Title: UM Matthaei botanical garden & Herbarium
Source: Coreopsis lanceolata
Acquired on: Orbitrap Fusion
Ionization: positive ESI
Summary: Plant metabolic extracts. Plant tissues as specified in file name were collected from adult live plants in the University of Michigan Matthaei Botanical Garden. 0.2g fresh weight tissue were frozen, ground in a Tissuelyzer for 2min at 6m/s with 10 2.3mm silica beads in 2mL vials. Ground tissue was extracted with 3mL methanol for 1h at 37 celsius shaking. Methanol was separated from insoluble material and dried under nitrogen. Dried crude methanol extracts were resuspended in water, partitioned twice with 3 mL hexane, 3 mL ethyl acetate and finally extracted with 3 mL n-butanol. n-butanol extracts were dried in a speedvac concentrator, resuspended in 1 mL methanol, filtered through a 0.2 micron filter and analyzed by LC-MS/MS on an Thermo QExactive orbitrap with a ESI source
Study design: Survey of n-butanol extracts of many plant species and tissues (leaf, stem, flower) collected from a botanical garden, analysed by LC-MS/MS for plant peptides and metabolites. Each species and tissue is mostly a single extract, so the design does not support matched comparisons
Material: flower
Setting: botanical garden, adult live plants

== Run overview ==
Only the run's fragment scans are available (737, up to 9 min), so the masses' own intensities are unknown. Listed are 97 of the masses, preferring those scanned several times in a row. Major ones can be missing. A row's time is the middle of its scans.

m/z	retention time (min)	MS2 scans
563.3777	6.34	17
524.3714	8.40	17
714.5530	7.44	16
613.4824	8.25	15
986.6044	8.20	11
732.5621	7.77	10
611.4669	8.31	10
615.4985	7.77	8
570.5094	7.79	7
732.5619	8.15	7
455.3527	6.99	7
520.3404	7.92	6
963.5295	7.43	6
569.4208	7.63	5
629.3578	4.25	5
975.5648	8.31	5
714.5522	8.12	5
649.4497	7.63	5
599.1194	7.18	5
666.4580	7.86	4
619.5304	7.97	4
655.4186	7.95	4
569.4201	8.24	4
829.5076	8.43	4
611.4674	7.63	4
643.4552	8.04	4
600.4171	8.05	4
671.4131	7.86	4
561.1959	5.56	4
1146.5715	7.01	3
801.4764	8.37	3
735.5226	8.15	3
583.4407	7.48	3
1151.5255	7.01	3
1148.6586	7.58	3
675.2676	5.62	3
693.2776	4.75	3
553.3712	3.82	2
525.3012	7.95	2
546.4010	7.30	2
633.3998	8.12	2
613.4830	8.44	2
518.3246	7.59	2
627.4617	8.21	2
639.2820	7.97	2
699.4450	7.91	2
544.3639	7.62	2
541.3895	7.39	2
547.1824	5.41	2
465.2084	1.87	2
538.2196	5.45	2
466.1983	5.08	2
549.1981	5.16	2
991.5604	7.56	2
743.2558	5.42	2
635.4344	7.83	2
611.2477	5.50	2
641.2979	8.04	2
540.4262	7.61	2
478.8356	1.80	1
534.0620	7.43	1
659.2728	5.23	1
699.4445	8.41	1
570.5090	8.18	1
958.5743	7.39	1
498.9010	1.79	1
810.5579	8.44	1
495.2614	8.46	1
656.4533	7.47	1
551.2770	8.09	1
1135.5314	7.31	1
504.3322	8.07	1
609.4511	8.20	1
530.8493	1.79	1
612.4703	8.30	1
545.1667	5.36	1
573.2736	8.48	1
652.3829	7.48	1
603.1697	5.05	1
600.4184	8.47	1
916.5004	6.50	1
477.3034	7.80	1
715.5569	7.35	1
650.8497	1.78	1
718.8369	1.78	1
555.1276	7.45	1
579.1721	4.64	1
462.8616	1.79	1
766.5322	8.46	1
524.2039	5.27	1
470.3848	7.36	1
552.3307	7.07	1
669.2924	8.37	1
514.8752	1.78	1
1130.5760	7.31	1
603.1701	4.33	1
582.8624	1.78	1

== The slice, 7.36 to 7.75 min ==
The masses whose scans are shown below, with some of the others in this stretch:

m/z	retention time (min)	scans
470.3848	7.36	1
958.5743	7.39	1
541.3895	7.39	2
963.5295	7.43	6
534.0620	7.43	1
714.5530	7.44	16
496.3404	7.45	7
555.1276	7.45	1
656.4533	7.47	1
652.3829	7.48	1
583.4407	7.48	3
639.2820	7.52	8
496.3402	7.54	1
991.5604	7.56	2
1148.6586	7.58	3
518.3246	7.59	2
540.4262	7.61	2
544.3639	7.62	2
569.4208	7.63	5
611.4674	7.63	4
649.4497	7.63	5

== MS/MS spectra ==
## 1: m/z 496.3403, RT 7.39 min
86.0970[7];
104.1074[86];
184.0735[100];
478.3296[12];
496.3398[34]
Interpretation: lysophosphatidylcholine; LPC 16:0; C24H50NO7P; [M+H]+. The spectrum gives chain length, not branching or attachment site.
Annotated peaks: 496.3398: C24H51NO7P+ precursor; 478.3296: C24H49NO6P+ (loss of H2O); 184.0735: C5H15NO4P+; 104.1074: C5H14NO+; 86.0970: C5H12N+

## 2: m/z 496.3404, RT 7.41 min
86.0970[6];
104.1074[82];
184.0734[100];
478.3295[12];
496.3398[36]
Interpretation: LPC 16:0, C24H50NO7P, [M+H]+; lysophosphatidylcholine by its class-specific fragments.
Annotated peaks: 496.3398: C24H51NO7P+ precursor; 478.3295: C24H49NO6P+ (loss of H2O); 184.0734: C5H15NO4P+; 104.1074: C5H14NO+; 86.0970: C5H12N+

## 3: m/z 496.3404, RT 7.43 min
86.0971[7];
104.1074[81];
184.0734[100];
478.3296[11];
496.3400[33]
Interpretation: [M+H]+ of LPC 16:0, C24H50NO7P (rule-based lipid annotation). The spectrum gives chain length, not branching or attachment site.
Annotated peaks: 496.3400: C24H51NO7P+ precursor; 478.3296: C24H49NO6P+ (loss of H2O); 184.0734: C5H15NO4P+; 104.1074: C5H14NO+; 86.0971: C5H12N+

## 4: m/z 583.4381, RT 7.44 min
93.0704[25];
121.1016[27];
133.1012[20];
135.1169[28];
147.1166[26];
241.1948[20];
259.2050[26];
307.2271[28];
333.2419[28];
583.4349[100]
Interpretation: Small ions: 147.1166 C11H15+, 135.1169 C10H15+, 133.1012 C10H13+, 121.1016 C9H13+, 93.0704 C7H9+.

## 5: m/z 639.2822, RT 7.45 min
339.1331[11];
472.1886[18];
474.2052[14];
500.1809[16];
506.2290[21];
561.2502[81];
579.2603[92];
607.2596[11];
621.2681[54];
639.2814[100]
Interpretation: Likely formula C36H38N4O7 ([M+H]+, ion C36H39N4O7+). Confidence 0.93. Class: Tetrapyrroles and derivatives.
Annotated peaks: 639.2814: C36H39N4O7+ precursor; 579.2603: C34H35N4O5+ (loss of C2H4O2); 561.2502: C34H33N4O4+ (loss of C2H6O3); 506.2290: C28H32N3O6+ (loss of C8H7NO); 500.1809: C28H26N3O6+ (loss of C8H13NO); 339.1331: C19H19N2O4+

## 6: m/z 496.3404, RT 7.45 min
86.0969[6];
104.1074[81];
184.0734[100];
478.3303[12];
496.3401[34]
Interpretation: LPC 16:0, C24H50NO7P, [M+H]+; lysophosphatidylcholine by its class-specific fragments. The spectrum gives chain length, not branching or attachment site.
Annotated peaks: 496.3401: C24H51NO7P+ precursor; 478.3303: C24H49NO6P+ (loss of H2O); 184.0734: C5H15NO4P+; 104.1074: C5H14NO+; 86.0969: C5H12N+

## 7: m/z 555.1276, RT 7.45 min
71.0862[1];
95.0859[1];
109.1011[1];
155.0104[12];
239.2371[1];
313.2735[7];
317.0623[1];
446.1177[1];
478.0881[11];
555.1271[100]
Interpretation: Tentative composition C31H23O10+. This scan alone may not settle the call.

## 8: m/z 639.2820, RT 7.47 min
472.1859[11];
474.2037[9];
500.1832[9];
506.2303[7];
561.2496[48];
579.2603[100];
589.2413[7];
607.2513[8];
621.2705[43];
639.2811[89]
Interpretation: Likely formula C36H38N4O7 ([M+H]+, ion C36H39N4O7+). Confidence 0.92. Class: Tetrapyrroles and derivatives.
Annotated peaks: 639.2811: C36H39N4O7+ precursor; 621.2705: C36H37N4O6+ (loss of H2O); 579.2603: C34H35N4O5+ (loss of C2H4O2); 561.2496: C34H33N4O4+ (loss of C2H6O3); 506.2303: C28H32N3O6+ (loss of C8H7NO); 500.1832: C28H26N3O6+ (loss of C8H13NO); 474.2037: C27H28N3O5+ (loss of C9H11NO2); 472.1859: C27H26N3O5+ (loss of C9H13NO2)

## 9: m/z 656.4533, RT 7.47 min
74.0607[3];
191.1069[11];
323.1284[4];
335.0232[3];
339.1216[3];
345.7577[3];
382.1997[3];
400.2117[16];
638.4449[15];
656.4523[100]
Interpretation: Formula only (level 4): C39H61NO7, [M+H]+.
Annotated peaks: 656.4523: C39H62NO7+ precursor; 638.4449: C39H60NO6+ (loss of H2O); 400.2117: C23H30NO5+; 339.1216: C20H19O5+; 323.1284: C20H19O4+; 191.1069: C12H15O2+; 74.0607: C3H8NO+

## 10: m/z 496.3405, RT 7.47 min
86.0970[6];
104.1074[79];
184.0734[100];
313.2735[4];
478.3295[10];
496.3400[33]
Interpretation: [M+H]+ of LPC 16:0, C24H50NO7P (rule-based lipid annotation). The spectrum gives chain length, not branching or attachment site.
Annotated peaks: 496.3400: C24H51NO7P+ precursor; 478.3295: C24H49NO6P+ (loss of H2O); 313.2735: C19H37O3+ (loss of C5H14NO4P); 184.0734: C5H15NO4P+; 104.1074: C5H14NO+; 86.0970: C5H12N+

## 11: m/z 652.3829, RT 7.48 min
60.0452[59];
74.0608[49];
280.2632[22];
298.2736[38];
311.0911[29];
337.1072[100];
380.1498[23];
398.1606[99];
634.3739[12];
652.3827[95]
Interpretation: Formula candidates: C38H54NO8+ 0.65. Assuming C38H54NO8+: assigned product ions: 634.3739 C38H52NO7+, 398.1606 C22H24NO6+, 380.1498 C22H22NO5+, 337.1072 C20H17O5+, 311.0911 C18H15O5+, 298.2736 C18H36NO2+, 280.2632 C18H34NO+, 74.0608 C3H8NO+, 60.0452 C2H6NO+. Mass differences fit H2O to 634.3739.

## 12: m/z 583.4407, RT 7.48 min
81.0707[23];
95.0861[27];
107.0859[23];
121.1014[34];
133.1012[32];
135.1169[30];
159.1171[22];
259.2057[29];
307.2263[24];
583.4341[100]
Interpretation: Formula candidates: C30H63O10+ 0.76; C31H59N4O6+ 0.15. The first would be C30H62O10 as [M+H]+. Assuming C30H63O10+: assigned ions: 307.2263 C19H31O3+, 259.2057 C18H27O+, 159.1171 C12H15+, 135.1169 C10H15+, 133.1012 C10H13+, 121.1014 C9H13+, 107.0859 C8H11+, 95.0861 C7H11+, 81.0707 C6H9+.

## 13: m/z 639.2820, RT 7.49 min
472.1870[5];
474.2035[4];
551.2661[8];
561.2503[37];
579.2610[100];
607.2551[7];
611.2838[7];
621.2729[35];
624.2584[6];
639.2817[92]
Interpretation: Likely formula C36H38N4O7 ([M+H]+, ion C36H39N4O7+). Confidence 0.94. Class: Tetrapyrroles and derivatives.
Annotated peaks: 639.2817: C36H39N4O7+ precursor; 621.2729: C36H37N4O6+ (loss of H2O); 611.2838: C35H39N4O6+ (loss of CO); 607.2551: C35H35N4O6+ (loss of CH4O); 579.2610: C34H35N4O5+ (loss of C2H4O2); 561.2503: C34H33N4O4+ (loss of C2H6O3); 551.2661: C33H35N4O4+ (loss of C3H4O3); 474.2035: C27H28N3O5+ (loss of C9H11NO2); 472.1870: C27H26N3O5+ (loss of C9H13NO2)

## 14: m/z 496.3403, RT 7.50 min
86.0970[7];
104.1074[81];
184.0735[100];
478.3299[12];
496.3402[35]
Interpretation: Level 3: LPC 16:0 | C24H50NO7P | [M+H]+. The spectrum gives chain length, not branching or attachment site.
Annotated peaks: 496.3402: C24H51NO7P+ precursor; 478.3299: C24H49NO6P+ (loss of H2O); 184.0735: C5H15NO4P+; 104.1074: C5H14NO+; 86.0970: C5H12N+

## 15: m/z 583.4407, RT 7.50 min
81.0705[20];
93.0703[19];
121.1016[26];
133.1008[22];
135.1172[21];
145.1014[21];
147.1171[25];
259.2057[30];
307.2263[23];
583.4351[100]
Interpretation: Formula candidates: C30H63O10+ 0.82. The first would be C30H62O10 as [M+H]+. Assuming C30H63O10+: fragments: 307.2263 C19H31O3+, 259.2057 C18H27O+, 147.1171 C11H15+, 145.1014 C11H13+, 135.1172 C10H15+, 133.1008 C10H13+, 121.1016 C9H13+, 93.0703 C7H9+, 81.0705 C6H9+.

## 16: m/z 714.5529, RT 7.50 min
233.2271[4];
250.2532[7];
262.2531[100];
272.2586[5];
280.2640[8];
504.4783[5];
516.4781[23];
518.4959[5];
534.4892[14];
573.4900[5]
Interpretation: A weak lead: HexCer 34:2;O3, C40H75NO9, [M+H]+. Confidence 0.63.
Annotated peaks: 573.4900: C37H65O4+; 534.4892: C34H64NO3+ (loss of C6H12O6); 518.4959: C34H64NO2+ (loss of C6H12O7); 516.4781: C34H62NO2+ (loss of C6H14O7); 504.4783: C33H62NO2+; 280.2640: C18H34NO+; 272.2586: C16H34NO2+; 262.2531: C18H32N+; 250.2532: C17H32N+; 233.2271: C17H29+

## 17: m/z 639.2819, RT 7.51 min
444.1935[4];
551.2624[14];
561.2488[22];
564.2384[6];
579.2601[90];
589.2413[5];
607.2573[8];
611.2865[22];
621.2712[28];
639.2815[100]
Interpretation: Likely formula C36H38N4O7 ([M+H]+, ion C36H39N4O7+). Confidence 0.91.
Annotated peaks: 639.2815: C36H39N4O7+ precursor; 621.2712: C36H37N4O6+ (loss of H2O); 611.2865: C35H39N4O6+ (loss of CO); 607.2573: C35H35N4O6+ (loss of CH4O); 579.2601: C34H35N4O5+ (loss of C2H4O2); 564.2384: C35H34NO6+ (loss of CH5N3O); 561.2488: C34H33N4O4+ (loss of C2H6O3)

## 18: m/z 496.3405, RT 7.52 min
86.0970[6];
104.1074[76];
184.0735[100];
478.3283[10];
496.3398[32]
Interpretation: Level 3: LPC 16:0 | C24H50NO7P | [M+H]+. The spectrum gives chain length, not branching or attachment site.
Annotated peaks: 496.3398: C24H51NO7P+ precursor; 478.3283: C24H49NO6P+ (loss of H2O); 184.0735: C5H15NO4P+; 104.1074: C5H14NO+; 86.0970: C5H12N+

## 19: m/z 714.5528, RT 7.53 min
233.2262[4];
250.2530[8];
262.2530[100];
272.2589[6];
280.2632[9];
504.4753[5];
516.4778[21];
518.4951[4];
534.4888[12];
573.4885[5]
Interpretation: A weak lead: HexCer 34:2;O3, C40H75NO9, [M+H]+. Confidence 0.63.
Annotated peaks: 573.4885: C37H65O4+; 534.4888: C34H64NO3+ (loss of C6H12O6); 518.4951: C34H64NO2+ (loss of C6H12O7); 516.4778: C34H62NO2+ (loss of C6H14O7); 280.2632: C18H34NO+; 272.2589: C16H34NO2+; 262.2530: C18H32N+; 250.2530: C17H32N+; 233.2262: C17H29+

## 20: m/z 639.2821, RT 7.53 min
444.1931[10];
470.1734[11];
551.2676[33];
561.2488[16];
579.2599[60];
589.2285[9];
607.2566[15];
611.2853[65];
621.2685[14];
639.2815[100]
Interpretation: Likely formula C36H38N4O7 ([M+H]+, ion C36H39N4O7+). Confidence 0.74. Class: Tetrapyrroles and derivatives.
Annotated peaks: 639.2815: C36H39N4O7+ precursor; 621.2685: C36H37N4O6+ (loss of H2O); 611.2853: C35H39N4O6+ (loss of CO); 607.2566: C35H35N4O6+ (loss of CH4O); 579.2599: C34H35N4O5+ (loss of C2H4O2); 561.2488: C34H33N4O4+ (loss of C2H6O3); 551.2676: C33H35N4O4+ (loss of C3H4O3); 444.1931: C26H26N3O4+ (loss of C10H13NO3)
Possible structures (probability): C=CC1=C(C)C(C=C2N=C(C3=c4[nH]c(=Cc5[nH]c(C=O)c(C)c5CC)c(C)c4C(=O)C3C(=O)OC)C(CCC(=O)OC)C2C)=NC1=O as [M+H]+: 0.27; C=CC1=C(C)C(=Cc2[nH]c(C3c4[nH]c(Cc5[nH]c(C=O)c(C)c5CCO)c(C)c4C(=O)C3C(=O)OC)c(CCC(=O)OC)c2C)NC1=O as [M+H-H2O]+: 0.04; other: 0.69

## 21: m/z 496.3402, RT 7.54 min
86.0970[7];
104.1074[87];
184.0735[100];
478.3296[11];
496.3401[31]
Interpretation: LPC 16:0, C24H50NO7P, [M+H]+; lysophosphatidylcholine by its class-specific fragments.
Annotated peaks: 496.3401: C24H51NO7P+ precursor; 478.3296: C24H49NO6P+ (loss of H2O); 184.0735: C5H15NO4P+; 104.1074: C5H14NO+; 86.0970: C5H12N+

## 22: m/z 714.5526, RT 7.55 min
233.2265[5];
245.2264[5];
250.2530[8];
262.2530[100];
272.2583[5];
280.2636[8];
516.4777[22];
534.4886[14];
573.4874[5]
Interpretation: A weak lead: HexCer 34:2;O3, C40H75NO9, [M+H]+. Confidence 0.63.
Annotated peaks: 573.4874: C37H65O4+; 534.4886: C34H64NO3+ (loss of C6H12O6); 516.4777: C34H62NO2+ (loss of C6H14O7); 280.2636: C18H34NO+; 272.2583: C16H34NO2+; 262.2530: C18H32N+; 250.2530: C17H32N+; 245.2264: C18H29+; 233.2265: C17H29+

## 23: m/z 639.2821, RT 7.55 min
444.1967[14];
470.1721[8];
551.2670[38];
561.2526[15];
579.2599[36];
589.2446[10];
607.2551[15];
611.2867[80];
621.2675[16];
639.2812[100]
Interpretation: Likely formula C36H38N4O7 ([M+H]+, ion C36H39N4O7+). Confidence 0.77. Class: Tetrapyrroles and derivatives.
Annotated peaks: 639.2812: C36H39N4O7+ precursor; 611.2867: C35H39N4O6+ (loss of CO); 607.2551: C35H35N4O6+ (loss of CH4O); 589.2446: C35H33N4O5+; 579.2599: C34H35N4O5+ (loss of C2H4O2); 561.2526: C34H33N4O4+ (loss of C2H6O3); 551.2670: C33H35N4O4+ (loss of C3H4O3); 470.1721: C27H24N3O5+ (loss of C9H15NO2); 444.1967: C31H26NO2+ (loss of C5H13N3O5)
Possible structures (probability): C=CC1=C(C)C(C=C2N=C(C3=c4[nH]c(=Cc5[nH]c(C=O)c(C)c5CC)c(C)c4C(=O)C3C(=O)OC)C(CCC(=O)OC)C2C)=NC1=O as [M+H]+: 0.27; C=CC1=C(C)C(=Cc2[nH]c(C3c4[nH]c(Cc5[nH]c(C=O)c(C)c5CCO)c(C)c4C(=O)C3C(=O)OC)c(CCC(=O)OC)c2C)NC1=O as [M+H-H2O]+: 0.04; other: 0.69

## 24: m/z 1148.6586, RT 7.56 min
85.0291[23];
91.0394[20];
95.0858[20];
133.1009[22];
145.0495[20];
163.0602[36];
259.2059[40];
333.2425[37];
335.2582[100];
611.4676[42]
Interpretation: Small ions: 133.1009 C10H13+, 95.0858 C7H11+, 91.0394 C3H7O3+, 85.0291 C4H5O2+.

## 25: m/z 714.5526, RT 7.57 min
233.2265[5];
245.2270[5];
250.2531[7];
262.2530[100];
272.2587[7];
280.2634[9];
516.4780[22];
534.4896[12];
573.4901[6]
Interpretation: A weak lead: HexCer 34:2;O3, C40H75NO9, [M+H]+. Confidence 0.63.
Annotated peaks: 573.4901: C37H65O4+; 534.4896: C34H64NO3+ (loss of C6H12O6); 516.4780: C34H62NO2+ (loss of C6H14O7); 280.2634: C18H34NO+; 272.2587: C16H34NO2+; 262.2530: C18H32N+; 250.2531: C17H32N+; 245.2270: C18H29+; 233.2265: C17H29+

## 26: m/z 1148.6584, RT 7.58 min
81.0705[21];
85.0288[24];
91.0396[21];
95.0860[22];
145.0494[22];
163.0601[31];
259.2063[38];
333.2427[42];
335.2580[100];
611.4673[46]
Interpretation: Small ions: 95.0860 C7H11+, 91.0396 C3H7O3+, 85.0288 C4H5O2+, 81.0705 C6H9+.

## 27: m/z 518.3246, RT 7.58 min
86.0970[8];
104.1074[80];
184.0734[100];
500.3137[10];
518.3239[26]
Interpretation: The ion is C24H50NNaO7P+. Confidence 0.93. Class: Glycerophospholipids. This ion alone may not settle the call.
Annotated peaks: 518.3239: C24H50NNaO7P+ precursor; 500.3137: C24H48NNaO6P+ (loss of H2O); 104.1074: C5H14NO+; 86.0970: C5H12N+

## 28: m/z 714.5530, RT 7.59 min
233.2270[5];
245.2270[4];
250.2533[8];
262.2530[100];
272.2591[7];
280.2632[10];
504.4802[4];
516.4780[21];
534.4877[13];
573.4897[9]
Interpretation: A weak lead: HexCer 34:2;O3, C40H75NO9, [M+H]+. Confidence 0.63.
Annotated peaks: 573.4897: C37H65O4+; 534.4877: C34H64NO3+ (loss of C6H12O6); 516.4780: C34H62NO2+ (loss of C6H14O7); 504.4802: C33H62NO2+; 280.2632: C18H34NO+; 272.2591: C16H34NO2+; 262.2530: C18H32N+; 250.2533: C17H32N+; 245.2270: C18H29+; 233.2270: C17H29+

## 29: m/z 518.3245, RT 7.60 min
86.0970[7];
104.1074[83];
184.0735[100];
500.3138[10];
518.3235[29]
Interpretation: lysophosphatidylcholine; LPC 18:3; C26H48NO7P; [M+H]+.
Annotated peaks: 518.3235: C26H49NO7P+ precursor; 500.3138: C26H47NO6P+ (loss of H2O); 184.0735: C5H15NO4P+; 104.1074: C5H14NO+; 86.0970: C5H12N+

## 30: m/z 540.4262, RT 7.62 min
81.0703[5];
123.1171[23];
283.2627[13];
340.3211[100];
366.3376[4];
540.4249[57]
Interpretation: Likely formula C31H57NO6 ([M+H]+, ion C31H58NO6+). Confidence 0.92. Class: Fatty Acyls.
Annotated peaks: 540.4249: C31H58NO6+ precursor; 366.3376: C23H44NO2+ (loss of C8H14O4); 340.3211: C21H42NO2+; 283.2627: C18H35O2+; 123.1171: C9H15+; 81.0703: C6H9+
Possible structures for C31H57NO6 [M+H]+ (probability): CCCCCCCCCCCCCCCC(=O)OCCN1C(C)(C)CC(OC(=O)CCC(=O)O)CC1(C)C (in silico): 0.22; other: 0.78

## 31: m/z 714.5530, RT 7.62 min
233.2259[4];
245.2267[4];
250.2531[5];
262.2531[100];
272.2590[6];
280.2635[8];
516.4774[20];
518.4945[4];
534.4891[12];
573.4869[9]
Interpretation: A weak lead: HexCer 34:2;O3, C40H75NO9, [M+H]+. Confidence 0.63.
Annotated peaks: 573.4869: C37H65O4+; 534.4891: C34H64NO3+ (loss of C6H12O6); 518.4945: C34H64NO2+ (loss of C6H12O7); 516.4774: C34H62NO2+ (loss of C6H14O7); 280.2635: C18H34NO+; 272.2590: C16H34NO2+; 262.2531: C18H32N+; 250.2531: C17H32N+; 245.2267: C18H29+; 233.2259: C17H29+

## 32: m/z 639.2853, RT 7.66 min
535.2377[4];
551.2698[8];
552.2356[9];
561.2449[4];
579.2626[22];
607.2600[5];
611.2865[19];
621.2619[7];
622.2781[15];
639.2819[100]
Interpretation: The ion is C36H39N4O7+. Confidence 0.91. Class: Tetrapyrroles and derivatives. This scan alone may not settle the call.
Annotated peaks: 639.2819: C36H39N4O7+ precursor; 622.2781: C36H38N4O6+•; 611.2865: C35H39N4O6+ (loss of CO); 579.2626: C34H35N4O5+ (loss of C2H4O2); 561.2449: C31H35N3O7+•; 552.2356: C32H32N4O5+•; 551.2698: C35H37NO5+•; 535.2377: C34H33NO5+•
Possible structures (probability): C=CC1=C(C)C(C=C2N=C(C3=c4[nH]c(=Cc5[nH]c(C=O)c(C)c5CC)c(C)c4C(=O)C3C(=O)OC)C(CCC(=O)OC)C2C)=NC1=O as [M+H]+: 0.22; C=CC1=C(C)C(=Cc2[nH]c(C3c4[nH]c(Cc5[nH]c(C=O)c(C)c5CCO)c(C)c4C(=O)C3C(=O)OC)c(CCC(=O)OC)c2C)NC1=O as [M+H-H2O]+: 0.03; other: 0.75

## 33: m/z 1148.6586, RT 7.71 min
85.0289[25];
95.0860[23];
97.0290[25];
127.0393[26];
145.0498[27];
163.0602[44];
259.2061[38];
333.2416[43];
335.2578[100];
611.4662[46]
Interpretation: Small ions: 127.0393 C6H7O3+, 97.0290 C5H5O2+, 95.0860 C7H11+, 85.0289 C4H5O2+.

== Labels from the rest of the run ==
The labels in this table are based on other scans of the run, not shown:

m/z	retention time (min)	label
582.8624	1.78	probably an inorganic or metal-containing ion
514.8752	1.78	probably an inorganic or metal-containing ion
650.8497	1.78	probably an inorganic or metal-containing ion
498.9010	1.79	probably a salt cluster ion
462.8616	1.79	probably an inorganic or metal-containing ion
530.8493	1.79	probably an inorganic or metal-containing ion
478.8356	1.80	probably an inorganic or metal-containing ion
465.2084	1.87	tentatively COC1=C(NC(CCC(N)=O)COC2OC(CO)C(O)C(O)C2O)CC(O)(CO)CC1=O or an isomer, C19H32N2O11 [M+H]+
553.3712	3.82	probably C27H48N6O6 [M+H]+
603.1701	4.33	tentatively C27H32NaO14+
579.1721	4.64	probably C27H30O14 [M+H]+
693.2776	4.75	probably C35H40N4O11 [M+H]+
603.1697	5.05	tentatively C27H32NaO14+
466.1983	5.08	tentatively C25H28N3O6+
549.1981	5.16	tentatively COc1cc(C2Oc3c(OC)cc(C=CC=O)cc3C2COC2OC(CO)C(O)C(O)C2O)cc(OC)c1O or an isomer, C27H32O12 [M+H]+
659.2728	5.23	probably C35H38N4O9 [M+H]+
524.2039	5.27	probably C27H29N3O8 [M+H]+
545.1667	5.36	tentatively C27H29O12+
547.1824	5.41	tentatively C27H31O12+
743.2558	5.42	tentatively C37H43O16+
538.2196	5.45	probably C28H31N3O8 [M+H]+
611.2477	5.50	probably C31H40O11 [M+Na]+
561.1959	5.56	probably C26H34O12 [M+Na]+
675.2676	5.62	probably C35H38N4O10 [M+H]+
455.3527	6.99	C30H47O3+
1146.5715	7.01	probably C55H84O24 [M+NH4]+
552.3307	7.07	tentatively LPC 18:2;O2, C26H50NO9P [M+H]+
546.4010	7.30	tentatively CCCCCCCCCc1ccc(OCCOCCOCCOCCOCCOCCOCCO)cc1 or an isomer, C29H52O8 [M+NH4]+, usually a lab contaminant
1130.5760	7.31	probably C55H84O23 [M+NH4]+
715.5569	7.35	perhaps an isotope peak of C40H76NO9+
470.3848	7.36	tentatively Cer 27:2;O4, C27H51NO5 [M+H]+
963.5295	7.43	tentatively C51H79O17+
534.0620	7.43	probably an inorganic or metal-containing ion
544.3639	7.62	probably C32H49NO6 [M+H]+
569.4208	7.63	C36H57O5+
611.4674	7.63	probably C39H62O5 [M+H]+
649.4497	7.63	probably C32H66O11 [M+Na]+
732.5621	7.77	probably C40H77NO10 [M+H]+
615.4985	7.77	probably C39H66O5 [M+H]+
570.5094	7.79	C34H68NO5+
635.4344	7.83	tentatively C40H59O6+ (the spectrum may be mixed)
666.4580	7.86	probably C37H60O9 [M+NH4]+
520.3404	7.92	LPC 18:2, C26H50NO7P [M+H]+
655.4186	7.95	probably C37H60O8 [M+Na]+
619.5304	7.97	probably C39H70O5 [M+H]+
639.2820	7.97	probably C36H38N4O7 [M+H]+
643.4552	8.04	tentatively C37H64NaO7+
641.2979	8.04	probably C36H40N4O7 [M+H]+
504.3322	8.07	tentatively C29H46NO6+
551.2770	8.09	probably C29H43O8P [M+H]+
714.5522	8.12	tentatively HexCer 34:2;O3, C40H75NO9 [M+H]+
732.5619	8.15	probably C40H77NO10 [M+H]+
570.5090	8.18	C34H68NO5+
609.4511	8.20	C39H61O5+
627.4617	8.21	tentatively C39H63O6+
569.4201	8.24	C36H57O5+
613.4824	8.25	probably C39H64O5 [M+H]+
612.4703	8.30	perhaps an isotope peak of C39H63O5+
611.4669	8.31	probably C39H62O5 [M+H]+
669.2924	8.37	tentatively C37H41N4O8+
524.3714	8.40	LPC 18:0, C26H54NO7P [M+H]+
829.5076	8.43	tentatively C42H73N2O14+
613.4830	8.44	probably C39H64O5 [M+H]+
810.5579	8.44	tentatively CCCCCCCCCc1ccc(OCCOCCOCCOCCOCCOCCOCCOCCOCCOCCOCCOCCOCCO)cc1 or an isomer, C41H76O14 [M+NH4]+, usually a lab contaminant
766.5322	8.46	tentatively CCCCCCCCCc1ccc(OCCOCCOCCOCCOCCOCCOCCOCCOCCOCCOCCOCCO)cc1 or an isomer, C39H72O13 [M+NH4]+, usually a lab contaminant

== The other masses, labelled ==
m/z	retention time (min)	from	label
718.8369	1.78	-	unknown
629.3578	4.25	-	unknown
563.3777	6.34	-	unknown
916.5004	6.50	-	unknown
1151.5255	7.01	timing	probably [M+Na]+ of the molecule that gives 1146.5715 (C55H84O24)
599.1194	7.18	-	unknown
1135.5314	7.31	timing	probably [M+Na]+ of the molecule that gives 1130.5760 (C55H84O23)
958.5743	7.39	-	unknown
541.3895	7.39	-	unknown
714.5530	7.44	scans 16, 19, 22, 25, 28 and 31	tentatively HexCer 34:2;O3, C40H75NO9 [M+H]+
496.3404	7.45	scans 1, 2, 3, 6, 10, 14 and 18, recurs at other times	LPC 16:0, C24H50NO7P [M+H]+ (perhaps background, or a peak's tail)
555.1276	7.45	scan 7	tentatively C31H23O10+
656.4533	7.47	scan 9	probably C39H61NO7 [M+H]+
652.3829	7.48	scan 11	unknown
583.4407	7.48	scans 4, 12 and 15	unknown
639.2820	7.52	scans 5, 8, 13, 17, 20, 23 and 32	probably C36H38N4O7 [M+H]+
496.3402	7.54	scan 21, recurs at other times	LPC 16:0, C24H50NO7P [M+H]+ (perhaps background, or a peak's tail)
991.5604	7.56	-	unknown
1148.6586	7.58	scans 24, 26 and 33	unknown
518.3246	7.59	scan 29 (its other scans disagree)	LPC 18:3, C26H48NO7P [M+H]+
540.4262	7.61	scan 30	probably C31H57NO6 [M+H]+
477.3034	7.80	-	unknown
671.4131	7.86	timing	probably [M+Na]+ of the molecule that gives 666.4580 (C37H60O9)
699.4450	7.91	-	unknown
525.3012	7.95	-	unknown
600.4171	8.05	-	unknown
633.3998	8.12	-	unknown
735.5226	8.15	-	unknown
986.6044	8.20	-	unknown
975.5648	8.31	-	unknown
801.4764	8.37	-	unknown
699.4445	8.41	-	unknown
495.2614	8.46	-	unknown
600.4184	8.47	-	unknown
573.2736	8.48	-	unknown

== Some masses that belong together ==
- At 7.01 min, 2 masses probably come from one molecule, C55H84O24: 1146.5715 [M+NH4]+ and 1151.5255 [M+Na]+.
- At 7.31 min, 2 masses probably come from one molecule, C55H84O23: 1130.5760 [M+NH4]+ and 1135.5314 [M+Na]+.
- At 7.86 min, 2 masses probably come from one molecule, C37H60O9: 666.4580 [M+NH4]+ and 671.4131 [M+Na]+.